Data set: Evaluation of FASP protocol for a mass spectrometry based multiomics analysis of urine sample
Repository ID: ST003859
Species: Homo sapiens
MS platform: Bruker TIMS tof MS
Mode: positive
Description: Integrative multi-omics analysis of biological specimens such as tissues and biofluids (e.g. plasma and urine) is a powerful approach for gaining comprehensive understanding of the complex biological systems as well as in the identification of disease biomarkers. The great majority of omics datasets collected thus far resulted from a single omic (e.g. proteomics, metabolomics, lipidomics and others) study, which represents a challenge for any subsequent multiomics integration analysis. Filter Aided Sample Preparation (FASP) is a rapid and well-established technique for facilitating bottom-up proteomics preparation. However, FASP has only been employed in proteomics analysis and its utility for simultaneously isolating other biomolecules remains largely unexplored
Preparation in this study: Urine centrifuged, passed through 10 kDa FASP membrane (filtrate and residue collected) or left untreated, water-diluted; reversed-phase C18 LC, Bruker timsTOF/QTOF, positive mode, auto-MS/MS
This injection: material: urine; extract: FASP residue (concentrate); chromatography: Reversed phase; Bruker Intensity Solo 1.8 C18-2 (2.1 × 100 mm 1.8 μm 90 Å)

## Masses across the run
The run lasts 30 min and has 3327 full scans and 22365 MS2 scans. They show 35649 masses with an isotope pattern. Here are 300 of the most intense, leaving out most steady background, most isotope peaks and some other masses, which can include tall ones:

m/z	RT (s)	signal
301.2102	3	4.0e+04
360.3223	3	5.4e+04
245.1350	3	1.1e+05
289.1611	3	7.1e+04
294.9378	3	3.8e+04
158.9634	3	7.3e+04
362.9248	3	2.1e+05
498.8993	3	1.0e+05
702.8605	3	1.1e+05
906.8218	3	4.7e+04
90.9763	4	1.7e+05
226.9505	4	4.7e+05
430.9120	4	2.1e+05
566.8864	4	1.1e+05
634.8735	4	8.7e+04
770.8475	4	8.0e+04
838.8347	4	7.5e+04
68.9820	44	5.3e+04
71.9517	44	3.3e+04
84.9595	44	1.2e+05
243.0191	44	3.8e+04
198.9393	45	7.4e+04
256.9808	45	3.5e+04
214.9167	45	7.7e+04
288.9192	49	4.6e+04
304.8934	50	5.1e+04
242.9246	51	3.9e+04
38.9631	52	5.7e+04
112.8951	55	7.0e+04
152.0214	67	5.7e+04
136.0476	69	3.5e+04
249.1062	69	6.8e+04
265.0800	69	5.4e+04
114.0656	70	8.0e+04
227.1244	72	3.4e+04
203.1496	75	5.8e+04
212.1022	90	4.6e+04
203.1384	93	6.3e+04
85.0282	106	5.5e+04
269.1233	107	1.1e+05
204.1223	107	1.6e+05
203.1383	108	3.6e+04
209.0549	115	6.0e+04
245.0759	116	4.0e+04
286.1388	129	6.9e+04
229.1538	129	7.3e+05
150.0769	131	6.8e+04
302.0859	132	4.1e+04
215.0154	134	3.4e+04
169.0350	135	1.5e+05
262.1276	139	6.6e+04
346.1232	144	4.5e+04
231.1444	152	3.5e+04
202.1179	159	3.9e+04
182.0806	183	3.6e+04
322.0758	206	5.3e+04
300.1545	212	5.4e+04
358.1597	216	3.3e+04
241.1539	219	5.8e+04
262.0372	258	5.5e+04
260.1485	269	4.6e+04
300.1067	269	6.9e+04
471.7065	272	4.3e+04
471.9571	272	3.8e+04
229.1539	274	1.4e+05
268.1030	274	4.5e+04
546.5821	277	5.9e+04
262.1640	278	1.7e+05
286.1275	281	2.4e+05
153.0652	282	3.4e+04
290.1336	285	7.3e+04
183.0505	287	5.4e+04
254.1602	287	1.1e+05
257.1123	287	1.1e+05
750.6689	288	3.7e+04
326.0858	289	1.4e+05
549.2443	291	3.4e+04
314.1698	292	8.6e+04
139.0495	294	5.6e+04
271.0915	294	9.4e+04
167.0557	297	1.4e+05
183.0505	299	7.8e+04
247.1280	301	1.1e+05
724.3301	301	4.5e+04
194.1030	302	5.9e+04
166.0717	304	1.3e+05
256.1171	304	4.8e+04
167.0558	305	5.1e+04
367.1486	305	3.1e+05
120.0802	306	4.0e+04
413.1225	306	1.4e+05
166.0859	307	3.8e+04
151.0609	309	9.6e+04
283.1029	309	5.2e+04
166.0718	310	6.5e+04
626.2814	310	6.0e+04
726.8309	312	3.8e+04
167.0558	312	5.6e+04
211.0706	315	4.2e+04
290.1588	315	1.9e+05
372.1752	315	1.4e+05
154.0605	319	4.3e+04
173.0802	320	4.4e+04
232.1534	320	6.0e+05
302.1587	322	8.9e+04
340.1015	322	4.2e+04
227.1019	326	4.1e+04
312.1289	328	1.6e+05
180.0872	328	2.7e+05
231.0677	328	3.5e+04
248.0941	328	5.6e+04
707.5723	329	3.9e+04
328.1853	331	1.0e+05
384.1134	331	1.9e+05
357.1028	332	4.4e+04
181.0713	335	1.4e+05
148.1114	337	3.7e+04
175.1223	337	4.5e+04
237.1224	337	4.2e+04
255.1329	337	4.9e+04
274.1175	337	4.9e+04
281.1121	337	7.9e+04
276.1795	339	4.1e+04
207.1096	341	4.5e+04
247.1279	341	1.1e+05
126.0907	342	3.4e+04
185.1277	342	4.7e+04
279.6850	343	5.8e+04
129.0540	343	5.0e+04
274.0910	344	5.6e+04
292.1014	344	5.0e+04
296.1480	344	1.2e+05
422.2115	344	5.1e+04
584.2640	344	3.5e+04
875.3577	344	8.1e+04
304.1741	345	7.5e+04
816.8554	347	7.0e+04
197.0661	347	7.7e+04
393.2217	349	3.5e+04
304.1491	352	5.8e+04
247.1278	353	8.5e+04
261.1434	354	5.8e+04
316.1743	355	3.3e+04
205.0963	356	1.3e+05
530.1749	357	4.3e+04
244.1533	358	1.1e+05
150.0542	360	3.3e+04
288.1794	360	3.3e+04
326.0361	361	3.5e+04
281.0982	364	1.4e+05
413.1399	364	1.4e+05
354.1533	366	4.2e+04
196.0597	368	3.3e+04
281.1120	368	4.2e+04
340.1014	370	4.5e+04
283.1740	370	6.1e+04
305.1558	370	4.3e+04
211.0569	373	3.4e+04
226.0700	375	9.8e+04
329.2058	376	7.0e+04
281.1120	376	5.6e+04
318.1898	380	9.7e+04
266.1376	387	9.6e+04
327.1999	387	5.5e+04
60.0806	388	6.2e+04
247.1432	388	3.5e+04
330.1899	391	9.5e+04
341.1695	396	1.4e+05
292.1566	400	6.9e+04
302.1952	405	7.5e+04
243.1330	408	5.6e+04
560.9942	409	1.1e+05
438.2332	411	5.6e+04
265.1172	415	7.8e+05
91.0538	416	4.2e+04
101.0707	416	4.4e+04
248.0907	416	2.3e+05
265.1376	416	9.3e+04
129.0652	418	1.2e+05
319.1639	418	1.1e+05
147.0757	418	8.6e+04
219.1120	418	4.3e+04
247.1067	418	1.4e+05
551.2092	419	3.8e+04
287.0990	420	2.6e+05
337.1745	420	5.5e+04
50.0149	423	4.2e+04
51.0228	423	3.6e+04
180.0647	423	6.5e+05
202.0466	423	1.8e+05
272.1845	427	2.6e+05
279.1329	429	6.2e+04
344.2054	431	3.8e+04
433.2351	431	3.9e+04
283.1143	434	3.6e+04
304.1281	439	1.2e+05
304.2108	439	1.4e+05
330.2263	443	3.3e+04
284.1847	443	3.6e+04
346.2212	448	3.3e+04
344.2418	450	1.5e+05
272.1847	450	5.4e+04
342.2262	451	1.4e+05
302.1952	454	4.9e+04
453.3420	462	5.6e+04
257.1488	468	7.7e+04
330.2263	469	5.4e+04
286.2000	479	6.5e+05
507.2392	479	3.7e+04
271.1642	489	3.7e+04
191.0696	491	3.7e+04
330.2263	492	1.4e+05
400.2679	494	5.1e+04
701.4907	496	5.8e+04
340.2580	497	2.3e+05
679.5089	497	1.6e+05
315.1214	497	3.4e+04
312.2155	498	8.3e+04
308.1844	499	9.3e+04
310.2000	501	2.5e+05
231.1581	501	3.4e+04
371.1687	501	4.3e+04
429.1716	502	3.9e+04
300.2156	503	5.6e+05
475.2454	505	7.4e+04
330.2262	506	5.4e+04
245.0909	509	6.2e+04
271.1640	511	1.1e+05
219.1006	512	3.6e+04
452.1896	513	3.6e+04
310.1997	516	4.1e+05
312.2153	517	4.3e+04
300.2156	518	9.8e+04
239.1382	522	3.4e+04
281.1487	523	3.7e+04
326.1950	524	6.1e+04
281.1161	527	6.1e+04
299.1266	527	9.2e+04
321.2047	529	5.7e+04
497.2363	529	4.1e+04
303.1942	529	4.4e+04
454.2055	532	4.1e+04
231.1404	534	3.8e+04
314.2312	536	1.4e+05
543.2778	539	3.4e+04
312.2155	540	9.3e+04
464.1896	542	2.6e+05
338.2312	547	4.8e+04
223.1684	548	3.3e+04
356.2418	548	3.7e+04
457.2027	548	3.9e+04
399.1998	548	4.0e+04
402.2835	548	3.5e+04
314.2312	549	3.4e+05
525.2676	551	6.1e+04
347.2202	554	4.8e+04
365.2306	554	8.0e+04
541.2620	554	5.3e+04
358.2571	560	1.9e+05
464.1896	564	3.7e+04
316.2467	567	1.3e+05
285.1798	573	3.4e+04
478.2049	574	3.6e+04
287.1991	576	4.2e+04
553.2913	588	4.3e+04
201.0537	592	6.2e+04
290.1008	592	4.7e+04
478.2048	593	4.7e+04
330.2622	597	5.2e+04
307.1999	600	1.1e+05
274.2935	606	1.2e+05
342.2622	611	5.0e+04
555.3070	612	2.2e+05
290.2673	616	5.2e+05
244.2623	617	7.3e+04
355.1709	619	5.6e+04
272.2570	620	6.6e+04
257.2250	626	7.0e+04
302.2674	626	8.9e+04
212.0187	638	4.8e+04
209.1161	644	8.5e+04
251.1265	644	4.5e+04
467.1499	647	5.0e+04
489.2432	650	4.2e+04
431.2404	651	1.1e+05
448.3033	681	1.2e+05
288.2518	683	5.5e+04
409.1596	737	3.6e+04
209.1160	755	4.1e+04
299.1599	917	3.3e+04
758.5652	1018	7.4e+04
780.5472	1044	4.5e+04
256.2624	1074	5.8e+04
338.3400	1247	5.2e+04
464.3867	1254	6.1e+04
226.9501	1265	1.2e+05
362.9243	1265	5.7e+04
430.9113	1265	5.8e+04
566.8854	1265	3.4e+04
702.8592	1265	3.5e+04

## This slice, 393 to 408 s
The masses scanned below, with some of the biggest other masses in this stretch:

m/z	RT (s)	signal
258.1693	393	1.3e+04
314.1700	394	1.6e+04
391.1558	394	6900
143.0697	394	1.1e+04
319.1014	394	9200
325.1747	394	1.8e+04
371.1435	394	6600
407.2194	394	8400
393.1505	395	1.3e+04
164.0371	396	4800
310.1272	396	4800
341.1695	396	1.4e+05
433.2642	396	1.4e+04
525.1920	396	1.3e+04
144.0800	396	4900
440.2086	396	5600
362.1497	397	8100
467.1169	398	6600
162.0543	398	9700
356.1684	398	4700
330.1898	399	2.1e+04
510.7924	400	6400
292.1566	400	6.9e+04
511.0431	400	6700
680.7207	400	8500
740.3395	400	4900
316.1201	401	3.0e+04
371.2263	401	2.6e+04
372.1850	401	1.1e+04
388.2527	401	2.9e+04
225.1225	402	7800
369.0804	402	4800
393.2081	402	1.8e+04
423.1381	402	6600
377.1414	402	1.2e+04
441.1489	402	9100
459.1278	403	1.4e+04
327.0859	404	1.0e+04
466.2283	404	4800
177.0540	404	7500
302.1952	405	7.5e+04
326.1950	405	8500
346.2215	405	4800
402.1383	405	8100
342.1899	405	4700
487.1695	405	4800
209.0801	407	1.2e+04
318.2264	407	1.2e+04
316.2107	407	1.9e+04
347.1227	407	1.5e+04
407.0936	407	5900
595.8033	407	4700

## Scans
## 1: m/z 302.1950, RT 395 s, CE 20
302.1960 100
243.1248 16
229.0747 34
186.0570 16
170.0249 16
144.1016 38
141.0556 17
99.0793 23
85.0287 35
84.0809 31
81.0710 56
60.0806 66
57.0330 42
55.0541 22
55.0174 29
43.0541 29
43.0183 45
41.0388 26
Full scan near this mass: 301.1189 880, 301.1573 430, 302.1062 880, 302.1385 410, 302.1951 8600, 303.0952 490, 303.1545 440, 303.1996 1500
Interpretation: CAR 8:1;O, C15H27NO5, [M+H]+; acylcarnitine by its class-specific fragments.
Fragment ions:
  302.1960 = C15H28NO5+ (precursor)
  144.1016 = C7H14NO2+
  99.0793 = C6H11O+
  85.0287 = C4H5O2+
  84.0809 = C5H10N+
  60.0806 = C3H10N+
  57.0330 = C3H5O+
  55.0541 = C4H7+
  55.0174 = C3H3O+
  43.0541 = C3H7+
  43.0183 = C2H3O+
  41.0388 = C3H5+

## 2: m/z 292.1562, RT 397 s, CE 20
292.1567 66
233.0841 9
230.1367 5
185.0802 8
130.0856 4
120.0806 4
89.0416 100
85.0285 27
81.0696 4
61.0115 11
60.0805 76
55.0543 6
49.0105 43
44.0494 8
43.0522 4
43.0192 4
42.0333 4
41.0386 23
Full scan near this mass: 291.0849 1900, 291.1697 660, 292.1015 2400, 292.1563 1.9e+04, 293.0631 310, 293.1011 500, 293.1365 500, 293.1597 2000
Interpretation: Likely formula C13H26NO4S ([M]+, ion C13H26NO4S+). Likely class: Fatty Acyls.
Fragment ions:
  292.1567 = C13H26NO4S+ (precursor)
  233.0841 = C10H17O4S+
  185.0802 = C9H13O4+
  130.0856 = C6H12NO2+
  120.0806 = C8H10N+
  89.0416 = C4H9S+
  85.0285 = C4H5O2+
  81.0696 = C6H9+
  60.0805 = C3H10N+
  55.0543 = C4H7+
  49.0105 = CH5S+
  44.0494 = C2H6N+
  42.0333 = C2H4N+
  41.0386 = C3H5+

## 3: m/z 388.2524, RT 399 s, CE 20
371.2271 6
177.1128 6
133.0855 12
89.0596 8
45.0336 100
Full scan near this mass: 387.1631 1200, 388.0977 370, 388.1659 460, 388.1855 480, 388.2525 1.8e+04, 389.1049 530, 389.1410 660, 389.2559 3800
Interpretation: Likely Octaethylene glycol, OCCOCCOCCOCCOCCOCCOCCOCCO (C16H34O9, [M+NH4]+).
Structure candidates for C16H34O9 [M+NH4]+, most likely first:
  Octaethylene glycol, OCCOCCOCCOCCOCCOCCOCCOCCO: 72%
  something else: 28%
Fragment ions:
  371.2271 = C16H35O9+
  133.0855 = C6H13O3+ from *CCOCCOCCO
  89.0596 = C4H9O2+ from *CCOCCO
  45.0336 = C2H5O+

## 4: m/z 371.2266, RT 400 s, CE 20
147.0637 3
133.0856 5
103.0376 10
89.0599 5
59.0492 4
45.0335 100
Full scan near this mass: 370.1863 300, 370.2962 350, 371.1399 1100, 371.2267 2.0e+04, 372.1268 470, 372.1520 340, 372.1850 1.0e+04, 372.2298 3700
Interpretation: Comes out with scan 3, and the two masses fit one molecule, C16H34O9, as [M+NH4]+ there and [M+H]+ here. That would make the ion C16H35O9+.
Structure candidates for C16H34O9 [M+H]+, most likely first:
  Octaethylene glycol, OCCOCCOCCOCCOCCOCCOCCOCCO: 17%
  something else: 83%
Fragment ions:
  133.0856 = C6H13O3+
  103.0376 = C4H7O3+
  89.0599 = C4H9O2+
  45.0335 = C2H5O+

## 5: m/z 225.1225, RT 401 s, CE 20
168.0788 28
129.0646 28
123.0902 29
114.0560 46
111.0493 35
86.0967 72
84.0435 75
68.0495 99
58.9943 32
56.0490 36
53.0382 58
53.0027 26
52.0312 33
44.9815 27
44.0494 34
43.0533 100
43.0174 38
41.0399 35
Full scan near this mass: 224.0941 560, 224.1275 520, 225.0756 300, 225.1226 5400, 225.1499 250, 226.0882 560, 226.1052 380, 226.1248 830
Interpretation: Composition C11H17N2O3+; not identified further. Likely class: Carboxylic acids and derivatives.
Fragment ions:
  129.0646 = C5H9N2O2+
  123.0902 = C7H11N2+
  86.0967 = C5H12N+
  84.0435 = C4H6NO+
  68.0495 = C4H6N+
  56.0490 = C3H6N+
  53.0382 = C4H5+
  53.0027 = C3HO+
  44.0494 = C2H6N+
  43.0533 = C3H7+
  43.0174 = C2H3O+

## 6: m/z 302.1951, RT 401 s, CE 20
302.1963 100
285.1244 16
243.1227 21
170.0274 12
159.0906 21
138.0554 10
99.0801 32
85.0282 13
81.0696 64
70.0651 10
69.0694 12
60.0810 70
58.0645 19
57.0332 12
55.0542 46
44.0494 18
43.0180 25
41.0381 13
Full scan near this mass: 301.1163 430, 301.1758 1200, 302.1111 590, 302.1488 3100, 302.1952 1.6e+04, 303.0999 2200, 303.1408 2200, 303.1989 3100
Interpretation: Likely formula C15H27NO5 ([M+H]+, ion C15H28NO5+).
Fragment ions:
  302.1963 = C15H28NO5+ (precursor)
  243.1227 = C12H19O5+
  99.0801 = C6H11O+
  85.0282 = C4H5O2+
  81.0696 = C6H9+
  70.0651 = C4H8N+
  69.0694 = C5H9+
  60.0810 = C3H10N+
  58.0645 = C3H8N+
  57.0332 = C3H5O+
  55.0542 = C4H7+
  44.0494 = C2H6N+
  43.0180 = C2H3O+
  41.0381 = C3H5+

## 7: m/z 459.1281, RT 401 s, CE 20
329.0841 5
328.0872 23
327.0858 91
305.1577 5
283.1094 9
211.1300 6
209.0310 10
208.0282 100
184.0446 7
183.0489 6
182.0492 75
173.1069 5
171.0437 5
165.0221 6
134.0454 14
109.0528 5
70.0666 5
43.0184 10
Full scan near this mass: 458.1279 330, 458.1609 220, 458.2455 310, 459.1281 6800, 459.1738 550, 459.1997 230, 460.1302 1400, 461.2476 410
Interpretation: Likely CSc1nc(NC(=O)NC(C(=O)O)C(C)O)c2ncn(C3OC(CO)C(O)C3O)c2n1 (C16H22N6O8S, [M+H]+). Likely class: Purine nucleosides.
Structure candidates for C16H22N6O8S [M+H]+, most likely first:
  CSc1nc(NC(=O)NC(C(=O)O)C(C)O)c2ncn(C3OC(CO)C(O)C3O)c2n1: 71%
  something else: 29%
Fragment ions:
  327.0858 = C11H15N6O4S+ from *n1cnc2c(NC(=O)NC(C(=O)O)C(C)O)nc(SC)nc21
  283.1094 = C13H19N2O3S+
  211.1300 = C8H15N6O+
  208.0282 = C7H6N5OS+
  184.0446 = C4H10NO7+
  183.0489 = C5H11O7+
  182.0492 = C6H8N5S+
  173.1069 = C11H13N2+
  165.0221 = C6H5N4S+
  134.0454 = C5H4N5+
  43.0184 = C2H3O+

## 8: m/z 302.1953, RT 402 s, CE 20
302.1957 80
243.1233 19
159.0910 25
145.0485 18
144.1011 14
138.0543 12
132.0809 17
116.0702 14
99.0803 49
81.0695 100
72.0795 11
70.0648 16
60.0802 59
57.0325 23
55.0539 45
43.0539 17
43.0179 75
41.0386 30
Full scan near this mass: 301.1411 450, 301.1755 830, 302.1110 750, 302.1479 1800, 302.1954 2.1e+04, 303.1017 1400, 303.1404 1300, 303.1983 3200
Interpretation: Likely formula C15H27NO5 ([M+H]+, ion C15H28NO5+). This scan alone may not settle the call.
Fragment ions:
  302.1957 = C15H28NO5+ (precursor)
  145.0485 = C6H9O4+
  144.1011 = C7H14NO2+
  138.0543 = C7H8NO2+
  132.0809 = C9H10N+
  116.0702 = C5H10NO2+
  99.0803 = C6H11O+
  81.0695 = C6H9+
  70.0648 = C4H8N+
  60.0802 = C3H10N+
  57.0325 = C3H5O+
  55.0539 = C4H7+
  43.0539 = C3H7+
  43.0179 = C2H3O+
  41.0386 = C3H5+

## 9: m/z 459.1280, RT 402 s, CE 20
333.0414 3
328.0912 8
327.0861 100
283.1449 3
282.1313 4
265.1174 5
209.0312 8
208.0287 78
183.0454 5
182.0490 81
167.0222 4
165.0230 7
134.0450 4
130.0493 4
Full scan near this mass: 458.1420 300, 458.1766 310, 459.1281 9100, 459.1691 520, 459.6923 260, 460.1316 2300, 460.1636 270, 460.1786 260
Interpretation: Likely CSc1nc(NC(=O)NC(C(=O)O)C(C)O)c2ncn(C3OC(CO)C(O)C3O)c2n1 (C16H22N6O8S, [M+H]+).
Structure candidates for C16H22N6O8S [M+H]+, most likely first:
  CSc1nc(NC(=O)NC(C(=O)O)C(C)O)c2ncn(C3OC(CO)C(O)C3O)c2n1: 72%
  something else: 28%
Fragment ions:
  327.0861 = C11H15N6O4S+ from *n1cnc2c(NC(=O)NC(C(=O)O)C(C)O)nc(SC)nc21
  265.1174 = C13H17N2O4+
  208.0287 = C7H6N5OS+
  182.0490 = C6H8N5S+
  165.0230 = C6H5N4S+

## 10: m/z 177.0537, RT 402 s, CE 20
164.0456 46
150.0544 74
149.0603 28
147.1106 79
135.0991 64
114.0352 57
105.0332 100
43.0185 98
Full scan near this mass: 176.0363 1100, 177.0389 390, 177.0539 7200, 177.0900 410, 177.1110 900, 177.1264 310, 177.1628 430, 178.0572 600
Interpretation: Tentative composition C10H9O3+.

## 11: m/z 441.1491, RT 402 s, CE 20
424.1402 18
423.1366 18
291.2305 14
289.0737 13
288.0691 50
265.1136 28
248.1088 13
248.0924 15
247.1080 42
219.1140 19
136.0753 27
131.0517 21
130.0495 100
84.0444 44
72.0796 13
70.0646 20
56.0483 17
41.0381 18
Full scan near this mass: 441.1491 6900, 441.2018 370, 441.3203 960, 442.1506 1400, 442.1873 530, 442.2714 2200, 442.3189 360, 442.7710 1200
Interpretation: Tentative composition C19H25N2O10+. This scan alone may not settle the call.
Fragment ions:
  423.1366 = C19H23N2O9+
  136.0753 = C8H10NO+
  130.0495 = C5H8NO3+
  84.0444 = C4H6NO+
  72.0796 = C4H10N+
  70.0646 = C4H8N+
  56.0483 = C3H6N+
  41.0381 = C3H5+

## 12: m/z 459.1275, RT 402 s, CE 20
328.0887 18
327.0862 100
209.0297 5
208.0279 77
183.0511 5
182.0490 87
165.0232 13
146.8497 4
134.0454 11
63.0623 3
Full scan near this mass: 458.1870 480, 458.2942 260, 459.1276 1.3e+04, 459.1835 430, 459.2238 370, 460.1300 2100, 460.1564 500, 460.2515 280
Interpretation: Likely CSc1nc(NC(=O)NC(C(=O)O)C(C)O)c2ncn(C3OC(CO)C(O)C3O)c2n1 (C16H22N6O8S, [M+H]+). Likely class: Purine nucleosides.
Structure candidates for C16H22N6O8S [M+H]+, most likely first:
  CSc1nc(NC(=O)NC(C(=O)O)C(C)O)c2ncn(C3OC(CO)C(O)C3O)c2n1: 72%
  something else: 28%
Fragment ions:
  327.0862 = C11H15N6O4S+ from *n1cnc2c(NC(=O)NC(C(=O)O)C(C)O)nc(SC)nc21
  208.0279 = C7H6N5OS+
  182.0490 = C6H8N5S+
  165.0232 = C6H5N4S+
  134.0454 = C5H4N5+

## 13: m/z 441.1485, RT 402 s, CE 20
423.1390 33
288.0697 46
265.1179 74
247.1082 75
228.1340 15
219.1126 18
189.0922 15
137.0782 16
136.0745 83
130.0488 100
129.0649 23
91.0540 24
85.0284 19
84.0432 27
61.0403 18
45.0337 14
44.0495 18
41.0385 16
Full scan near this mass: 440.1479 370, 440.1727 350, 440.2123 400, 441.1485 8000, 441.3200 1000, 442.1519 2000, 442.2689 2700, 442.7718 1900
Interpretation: Tentative composition C19H25N2O10+.
Fragment ions:
  423.1390 = C19H23N2O9+
  288.0697 = C11H14NO8+
  265.1179 = C13H17N2O4+
  219.1126 = C12H15N2O2+
  136.0745 = C8H10NO+
  130.0488 = C5H8NO3+
  129.0649 = C5H9N2O2+
  91.0540 = C7H7+
  85.0284 = C4H5O2+
  84.0432 = C4H6NO+
  45.0337 = C2H5O+
  44.0495 = C2H6N+
  41.0385 = C3H5+

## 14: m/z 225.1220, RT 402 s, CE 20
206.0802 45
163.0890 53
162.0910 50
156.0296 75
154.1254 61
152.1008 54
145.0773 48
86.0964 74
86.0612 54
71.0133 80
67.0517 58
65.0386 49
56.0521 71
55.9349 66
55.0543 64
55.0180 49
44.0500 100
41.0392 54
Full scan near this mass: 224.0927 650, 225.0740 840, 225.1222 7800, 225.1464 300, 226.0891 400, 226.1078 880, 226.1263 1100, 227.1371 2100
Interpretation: Tentative composition C11H17N2O3+.

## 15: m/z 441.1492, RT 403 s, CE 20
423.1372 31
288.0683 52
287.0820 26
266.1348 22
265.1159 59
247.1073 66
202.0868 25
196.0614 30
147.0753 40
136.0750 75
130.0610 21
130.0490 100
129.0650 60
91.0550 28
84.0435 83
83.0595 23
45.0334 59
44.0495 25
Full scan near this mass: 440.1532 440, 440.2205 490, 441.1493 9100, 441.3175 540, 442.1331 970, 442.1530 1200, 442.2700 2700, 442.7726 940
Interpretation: Likely formula C19H24N2O10 ([M+H]+, ion C19H25N2O10+). This scan alone may not settle the call.
Structure candidates for C19H24N2O10 [M+H]+, most likely first:
  NC(=O)CCC(NC(=O)Cc1ccccc1)C(=O)OC1OC(C(=O)O)C(O)C(O)C1O (in silico): 12%
  something else: 88%
Fragment ions:
  423.1372 = C19H23N2O9+
  247.1073 = C13H15N2O3+
  196.0614 = C12H8N2O+•
  147.0753 = C5H11N2O3+
  136.0750 = C8H10NO+
  130.0490 = C5H8NO3+
  129.0650 = C5H9N2O2+
  84.0435 = C4H6NO+
  83.0595 = C4H7N2+
  45.0334 = C2H5O+
  44.0495 = C2H6N+

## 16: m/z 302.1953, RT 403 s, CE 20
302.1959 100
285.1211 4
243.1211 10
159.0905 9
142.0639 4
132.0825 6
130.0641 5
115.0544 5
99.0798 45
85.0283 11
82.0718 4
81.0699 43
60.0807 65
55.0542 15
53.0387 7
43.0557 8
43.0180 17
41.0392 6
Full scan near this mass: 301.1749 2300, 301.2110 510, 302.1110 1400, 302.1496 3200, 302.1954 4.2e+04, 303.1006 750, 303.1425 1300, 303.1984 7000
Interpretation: Likely formula C15H27NO5 ([M+H]+, ion C15H28NO5+).
Fragment ions:
  302.1959 = C15H28NO5+ (precursor)
  243.1211 = C12H19O5+
  142.0639 = C10H8N+
  130.0641 = C9H8N+
  115.0544 = C9H7+
  99.0798 = C6H11O+
  85.0283 = C4H5O2+
  81.0699 = C6H9+
  60.0807 = C3H10N+
  55.0542 = C4H7+
  53.0387 = C4H5+
  43.0180 = C2H3O+
  41.0392 = C3H5+

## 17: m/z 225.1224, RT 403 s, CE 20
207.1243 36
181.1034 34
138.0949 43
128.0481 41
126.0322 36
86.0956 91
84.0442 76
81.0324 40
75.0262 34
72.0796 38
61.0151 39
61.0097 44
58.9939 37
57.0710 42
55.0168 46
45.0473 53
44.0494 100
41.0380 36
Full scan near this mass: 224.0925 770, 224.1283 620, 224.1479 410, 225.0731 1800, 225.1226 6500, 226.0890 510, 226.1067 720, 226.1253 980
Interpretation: Tentative composition C11H17N2O3+.
Fragment ions:
  128.0481 = C9H6N+
  86.0956 = C5H12N+
  84.0442 = C4H6NO+
  81.0324 = C5H5O+
  72.0796 = C4H10N+
  55.0168 = C3H3O+
  44.0494 = C2H6N+
  41.0380 = C3H5+

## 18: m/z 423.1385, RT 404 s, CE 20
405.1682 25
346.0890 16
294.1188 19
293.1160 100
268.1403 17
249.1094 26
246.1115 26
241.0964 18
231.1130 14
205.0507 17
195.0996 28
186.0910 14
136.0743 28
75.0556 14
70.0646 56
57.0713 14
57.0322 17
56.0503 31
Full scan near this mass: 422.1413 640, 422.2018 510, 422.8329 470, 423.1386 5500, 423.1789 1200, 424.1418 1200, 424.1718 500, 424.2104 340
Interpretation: Comes out with scan 15, whose fragments include this mass, so it may be a piece broken off in the ion source. Going by this scan only: Tentative composition C19H23N2O9+. This ion alone may not settle the call.

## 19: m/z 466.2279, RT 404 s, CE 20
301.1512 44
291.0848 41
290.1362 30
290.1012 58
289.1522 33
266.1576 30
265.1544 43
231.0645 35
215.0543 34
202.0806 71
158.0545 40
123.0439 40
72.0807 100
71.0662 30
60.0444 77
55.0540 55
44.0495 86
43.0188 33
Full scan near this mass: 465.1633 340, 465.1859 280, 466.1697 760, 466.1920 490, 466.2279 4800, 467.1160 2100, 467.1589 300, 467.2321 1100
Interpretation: Fragments with one fitting formula: 123.0439 C7H7O2+, 72.0807 C4H10N+, 60.0444 C2H6NO+, 55.0540 C4H7+, 44.0495 C2H6N+. Formula: undetermined. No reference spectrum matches.

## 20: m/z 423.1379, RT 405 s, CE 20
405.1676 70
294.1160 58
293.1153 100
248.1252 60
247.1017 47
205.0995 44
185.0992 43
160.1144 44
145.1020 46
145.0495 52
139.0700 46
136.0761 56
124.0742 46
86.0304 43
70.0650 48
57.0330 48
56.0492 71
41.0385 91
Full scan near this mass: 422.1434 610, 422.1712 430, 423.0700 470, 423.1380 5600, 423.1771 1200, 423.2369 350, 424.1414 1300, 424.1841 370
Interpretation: Appears at about the same time as scan 15, which has this ion among its fragments, so it may be a piece formed before the scan. From this scan alone: Tentative composition C19H23N2O9+. This ion alone may not settle the call.

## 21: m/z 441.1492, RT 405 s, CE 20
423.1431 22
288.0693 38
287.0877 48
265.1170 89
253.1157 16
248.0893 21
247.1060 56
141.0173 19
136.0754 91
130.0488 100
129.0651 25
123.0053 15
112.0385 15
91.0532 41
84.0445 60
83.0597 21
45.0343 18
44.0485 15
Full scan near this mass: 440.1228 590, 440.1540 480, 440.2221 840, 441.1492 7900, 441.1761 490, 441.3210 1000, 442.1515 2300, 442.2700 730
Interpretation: Likely formula C19H24N2O10 ([M+H]+, ion C19H25N2O10+). This scan alone may not settle the call.
Structure candidates for C19H24N2O10 [M+H]+, most likely first:
  NC(=O)CCC(NC(=O)Cc1ccccc1)C(=O)OC1OC(C(=O)O)C(O)C(O)C1O (in silico): 12%
  something else: 88%
Fragment ions:
  288.0693 = C11H14NO8+
  265.1170 = C13H17N2O4+
  247.1060 = C13H15N2O3+
  141.0173 = C6H5O4+
  136.0754 = C8H10NO+
  130.0488 = C5H8NO3+
  129.0651 = C5H9N2O2+
  112.0385 = C5H6NO2+
  91.0532 = C7H7+
  84.0445 = C4H6NO+
  83.0597 = C4H7N2+
  45.0343 = C2H5O+
  44.0485 = C2H6N+

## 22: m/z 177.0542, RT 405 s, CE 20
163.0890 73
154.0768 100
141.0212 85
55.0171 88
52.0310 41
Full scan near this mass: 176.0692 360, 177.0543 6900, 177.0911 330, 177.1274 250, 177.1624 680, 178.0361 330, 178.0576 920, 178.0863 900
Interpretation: Tentative composition C10H9O3+. This scan alone may not settle the call. Some main peaks are unassigned, so the spectrum may be mixed.

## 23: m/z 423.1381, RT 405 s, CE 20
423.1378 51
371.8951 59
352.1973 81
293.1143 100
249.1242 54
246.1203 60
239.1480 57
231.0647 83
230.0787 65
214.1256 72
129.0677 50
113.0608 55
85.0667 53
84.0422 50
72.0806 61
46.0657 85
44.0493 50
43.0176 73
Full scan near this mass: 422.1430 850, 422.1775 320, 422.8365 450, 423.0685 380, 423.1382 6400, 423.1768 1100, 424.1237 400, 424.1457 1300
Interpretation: Appears at about the same time as scan 15, which has this ion among its fragments, so it may be a piece broken off in the ion source. From this scan alone: Composition C19H23N2O9+; not identified further. This ion alone may not settle the call.

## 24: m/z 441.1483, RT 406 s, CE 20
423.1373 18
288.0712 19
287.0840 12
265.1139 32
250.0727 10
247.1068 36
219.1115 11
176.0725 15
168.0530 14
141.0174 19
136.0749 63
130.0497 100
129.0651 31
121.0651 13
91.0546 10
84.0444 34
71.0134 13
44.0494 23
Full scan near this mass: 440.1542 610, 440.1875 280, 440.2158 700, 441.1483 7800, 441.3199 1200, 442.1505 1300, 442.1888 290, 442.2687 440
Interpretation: Tentative composition C19H25N2O10+.
Fragment ions:
  423.1373 = C19H23N2O9+
  288.0712 = C11H14NO8+
  247.1068 = C13H15N2O3+
  219.1115 = C12H15N2O2+
  168.0530 = C7H8N2O3+•
  141.0174 = C6H5O4+
  136.0749 = C8H10NO+
  130.0497 = C5H8NO3+
  129.0651 = C5H9N2O2+
  121.0651 = C8H9O+
  91.0546 = C7H7+
  84.0444 = C4H6NO+
  71.0134 = C3H3O2+
  44.0494 = C2H6N+

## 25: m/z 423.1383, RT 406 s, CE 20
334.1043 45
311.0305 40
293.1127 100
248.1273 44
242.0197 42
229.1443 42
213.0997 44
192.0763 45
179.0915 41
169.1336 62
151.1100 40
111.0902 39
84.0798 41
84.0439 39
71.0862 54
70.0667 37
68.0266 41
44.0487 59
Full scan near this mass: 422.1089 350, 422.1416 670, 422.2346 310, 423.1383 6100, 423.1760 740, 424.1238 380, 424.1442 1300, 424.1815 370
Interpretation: Comes out with scan 15, whose fragments include this mass, so it may be a piece broken off in the ion source. Without that clue: Tentative composition C19H23N2O9+. This ion alone may not settle the call.
Fragment ions:
  334.1043 = C17H18O7+•
  293.1127 = C14H17N2O5+
  248.1273 = C14H18NO3+
  229.1443 = C15H19NO+•
  213.0997 = C10H15NO4+•
  179.0915 = C7H15O5+
  169.1336 = C9H17N2O+
  84.0798 = C5H10N+
  84.0439 = C4H6NO+
  71.0862 = C5H11+
  44.0487 = C2H6N+

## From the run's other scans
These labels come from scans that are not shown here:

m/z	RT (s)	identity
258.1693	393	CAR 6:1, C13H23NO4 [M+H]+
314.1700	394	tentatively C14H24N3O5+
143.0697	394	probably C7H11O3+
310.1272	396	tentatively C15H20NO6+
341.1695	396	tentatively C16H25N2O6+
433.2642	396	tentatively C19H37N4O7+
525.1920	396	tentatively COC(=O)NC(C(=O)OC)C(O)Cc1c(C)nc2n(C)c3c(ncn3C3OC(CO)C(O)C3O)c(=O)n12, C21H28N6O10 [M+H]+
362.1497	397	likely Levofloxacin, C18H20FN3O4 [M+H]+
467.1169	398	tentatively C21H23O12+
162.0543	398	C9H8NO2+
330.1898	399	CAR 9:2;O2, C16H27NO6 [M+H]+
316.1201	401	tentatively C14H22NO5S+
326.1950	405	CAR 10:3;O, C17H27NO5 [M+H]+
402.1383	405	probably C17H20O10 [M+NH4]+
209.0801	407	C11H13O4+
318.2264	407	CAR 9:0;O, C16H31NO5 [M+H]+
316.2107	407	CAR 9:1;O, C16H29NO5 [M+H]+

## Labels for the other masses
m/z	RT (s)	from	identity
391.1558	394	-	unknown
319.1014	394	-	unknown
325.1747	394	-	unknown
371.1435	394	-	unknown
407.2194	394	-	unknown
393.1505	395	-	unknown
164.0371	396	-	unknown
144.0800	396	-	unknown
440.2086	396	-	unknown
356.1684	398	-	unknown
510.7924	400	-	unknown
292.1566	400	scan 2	probably C13H26NO4S [M]+
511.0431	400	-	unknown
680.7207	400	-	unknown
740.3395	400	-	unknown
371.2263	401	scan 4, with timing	probably [M+H]+ of the molecule that gives 388.2527 (likely Octaethylene glycol), usually a lab contaminant
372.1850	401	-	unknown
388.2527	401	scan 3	likely Octaethylene glycol, C16H34O9 [M+NH4]+, usually a lab contaminant
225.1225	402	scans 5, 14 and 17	C11H17N2O3+
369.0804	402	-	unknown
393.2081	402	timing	probably [M+Na]+ of the molecule that gives 388.2527 (likely Octaethylene glycol), usually a lab contaminant
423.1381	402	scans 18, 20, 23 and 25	tentatively C19H23N2O9+
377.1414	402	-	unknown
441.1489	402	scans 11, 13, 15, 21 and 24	probably C19H24N2O10 [M+H]+
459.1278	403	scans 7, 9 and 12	likely CSc1nc(NC(=O)NC(C(=O)O)C(C)O)c2ncn(C3OC(CO)C(O)C3O)c2n1, C16H22N6O8S [M+H]+
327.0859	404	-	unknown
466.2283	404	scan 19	unknown
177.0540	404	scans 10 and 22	tentatively C10H9O3+
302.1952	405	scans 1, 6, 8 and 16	CAR 8:1;O, C15H27NO5 [M+H]+
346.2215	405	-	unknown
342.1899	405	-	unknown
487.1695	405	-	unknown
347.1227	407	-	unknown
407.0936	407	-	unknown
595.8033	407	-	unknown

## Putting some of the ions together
- At 401 s, 3 masses probably come from one molecule, likely Octaethylene glycol (C16H34O9), usually a lab contaminant: 388.2527 [M+NH4]+, 371.2263 [M+H]+ and 393.2081 [M+Na]+.